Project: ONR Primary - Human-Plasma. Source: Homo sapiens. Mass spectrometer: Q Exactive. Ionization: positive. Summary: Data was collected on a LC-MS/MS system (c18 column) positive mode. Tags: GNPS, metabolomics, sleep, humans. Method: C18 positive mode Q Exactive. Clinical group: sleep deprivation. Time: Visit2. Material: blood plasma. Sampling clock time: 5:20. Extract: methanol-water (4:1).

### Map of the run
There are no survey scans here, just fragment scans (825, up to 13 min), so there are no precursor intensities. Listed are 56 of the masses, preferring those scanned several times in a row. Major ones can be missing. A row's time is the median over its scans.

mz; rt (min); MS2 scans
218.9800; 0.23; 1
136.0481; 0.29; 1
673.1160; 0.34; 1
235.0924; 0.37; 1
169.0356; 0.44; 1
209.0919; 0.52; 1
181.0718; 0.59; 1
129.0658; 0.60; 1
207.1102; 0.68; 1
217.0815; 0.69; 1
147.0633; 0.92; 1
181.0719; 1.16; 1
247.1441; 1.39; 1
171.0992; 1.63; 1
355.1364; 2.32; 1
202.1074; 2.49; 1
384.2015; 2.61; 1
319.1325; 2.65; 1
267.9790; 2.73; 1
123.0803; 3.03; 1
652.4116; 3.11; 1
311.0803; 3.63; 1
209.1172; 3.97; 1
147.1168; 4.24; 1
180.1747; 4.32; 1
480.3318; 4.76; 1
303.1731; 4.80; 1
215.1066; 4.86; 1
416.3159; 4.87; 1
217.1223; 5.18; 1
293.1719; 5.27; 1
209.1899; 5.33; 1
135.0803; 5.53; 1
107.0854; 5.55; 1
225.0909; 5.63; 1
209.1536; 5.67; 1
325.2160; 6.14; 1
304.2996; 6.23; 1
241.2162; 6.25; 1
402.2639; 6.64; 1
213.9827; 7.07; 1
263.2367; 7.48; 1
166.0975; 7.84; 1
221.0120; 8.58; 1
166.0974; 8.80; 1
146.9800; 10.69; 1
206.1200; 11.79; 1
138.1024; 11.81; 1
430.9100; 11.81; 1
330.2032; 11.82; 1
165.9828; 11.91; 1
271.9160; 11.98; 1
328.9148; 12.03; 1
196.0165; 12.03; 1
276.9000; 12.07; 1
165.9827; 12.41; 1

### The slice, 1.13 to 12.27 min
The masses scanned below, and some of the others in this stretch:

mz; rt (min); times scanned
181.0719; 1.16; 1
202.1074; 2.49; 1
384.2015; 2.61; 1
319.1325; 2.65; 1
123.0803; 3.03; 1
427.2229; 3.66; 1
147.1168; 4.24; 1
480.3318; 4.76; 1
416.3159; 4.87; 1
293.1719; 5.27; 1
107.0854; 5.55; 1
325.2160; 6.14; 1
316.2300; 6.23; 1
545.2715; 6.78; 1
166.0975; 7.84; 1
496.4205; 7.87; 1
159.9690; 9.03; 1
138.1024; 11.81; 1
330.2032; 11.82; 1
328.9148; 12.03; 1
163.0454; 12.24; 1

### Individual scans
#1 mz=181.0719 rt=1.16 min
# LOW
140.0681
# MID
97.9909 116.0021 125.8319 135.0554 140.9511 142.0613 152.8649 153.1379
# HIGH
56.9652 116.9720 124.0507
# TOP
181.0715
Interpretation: Tentative composition C7H9N4O2+.

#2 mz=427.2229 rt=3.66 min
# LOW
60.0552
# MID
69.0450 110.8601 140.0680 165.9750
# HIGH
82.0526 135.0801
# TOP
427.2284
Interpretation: By mass alone: 135.0801 C9H11O+, 69.0450 C3H5N2+.

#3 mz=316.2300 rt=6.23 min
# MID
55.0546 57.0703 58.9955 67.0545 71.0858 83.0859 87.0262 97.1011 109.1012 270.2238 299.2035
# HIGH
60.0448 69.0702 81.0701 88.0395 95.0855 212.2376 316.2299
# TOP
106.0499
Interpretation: Mass differences fit NH3 to 299.2035, CH2O2 to 270.2238. By mass alone: 106.0499 C3H8NO3+, 97.1011 C7H13+, 95.0855 C7H11+, 88.0395 C3H6NO2+, 83.0859 C6H11+, 81.0701 C6H9+, 69.0702 C5H9+, 67.0545 C5H7+, 60.0448 C2H6NO+, 57.0703 C4H9+.

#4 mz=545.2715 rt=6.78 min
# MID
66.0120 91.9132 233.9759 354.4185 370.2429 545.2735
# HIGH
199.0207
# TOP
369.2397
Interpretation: Likely formula C28H42O9 ([M+Na]+, ion C28H42NaO9+).
Peaks:
545.2735: C28H42NaO9+ (precursor)
369.2397: C22H34NaO3+
199.0207: C6H8NaO6+

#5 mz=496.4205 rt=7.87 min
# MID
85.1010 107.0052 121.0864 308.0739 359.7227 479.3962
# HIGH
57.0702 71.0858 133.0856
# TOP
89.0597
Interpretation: [M+NH4]+ of C26H54O7; a weak lead is 3,6,9,12,15,18-Hexaoxadotriacontan-1-ol, CCCCCCCCCCCCCCOCCOCCOCCOCCOCCOCCO or something close to it. Likely class: Organooxygen compounds.
Peaks:
121.0864: C5H13O3+
85.1010: C6H13+
71.0858: C5H11+
57.0702: C4H9+

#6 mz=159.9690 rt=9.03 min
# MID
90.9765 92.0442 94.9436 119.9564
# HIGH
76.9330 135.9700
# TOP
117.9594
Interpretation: Reads as inorganic or metal-containing ion.

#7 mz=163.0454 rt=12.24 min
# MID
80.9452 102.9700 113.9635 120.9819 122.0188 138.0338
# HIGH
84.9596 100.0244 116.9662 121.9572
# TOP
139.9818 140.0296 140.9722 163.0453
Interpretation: Reads as inorganic or metal-containing ion. A better scan would help confirm this.

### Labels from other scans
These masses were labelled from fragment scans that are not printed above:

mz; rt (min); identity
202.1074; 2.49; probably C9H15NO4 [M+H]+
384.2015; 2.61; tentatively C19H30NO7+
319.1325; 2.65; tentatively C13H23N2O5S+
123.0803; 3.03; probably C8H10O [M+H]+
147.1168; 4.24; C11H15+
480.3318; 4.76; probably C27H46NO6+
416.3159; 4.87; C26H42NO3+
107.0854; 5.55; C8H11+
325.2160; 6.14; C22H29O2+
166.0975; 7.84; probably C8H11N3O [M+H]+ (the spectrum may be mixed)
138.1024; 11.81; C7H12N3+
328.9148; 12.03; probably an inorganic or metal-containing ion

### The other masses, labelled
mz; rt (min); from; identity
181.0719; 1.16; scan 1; tentatively C7H9N4O2+
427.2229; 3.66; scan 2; unknown
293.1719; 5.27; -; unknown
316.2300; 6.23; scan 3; unknown
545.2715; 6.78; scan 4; probably C28H42O9 [M+Na]+
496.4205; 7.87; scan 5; tentatively 3,6,9,12,15,18-Hexaoxadotriacontan-1-ol or an isomer, C26H54O7 [M+NH4]+, usually a lab contaminant
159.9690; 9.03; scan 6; probably an inorganic or metal-containing ion
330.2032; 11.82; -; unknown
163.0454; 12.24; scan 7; probably an inorganic or metal-containing ion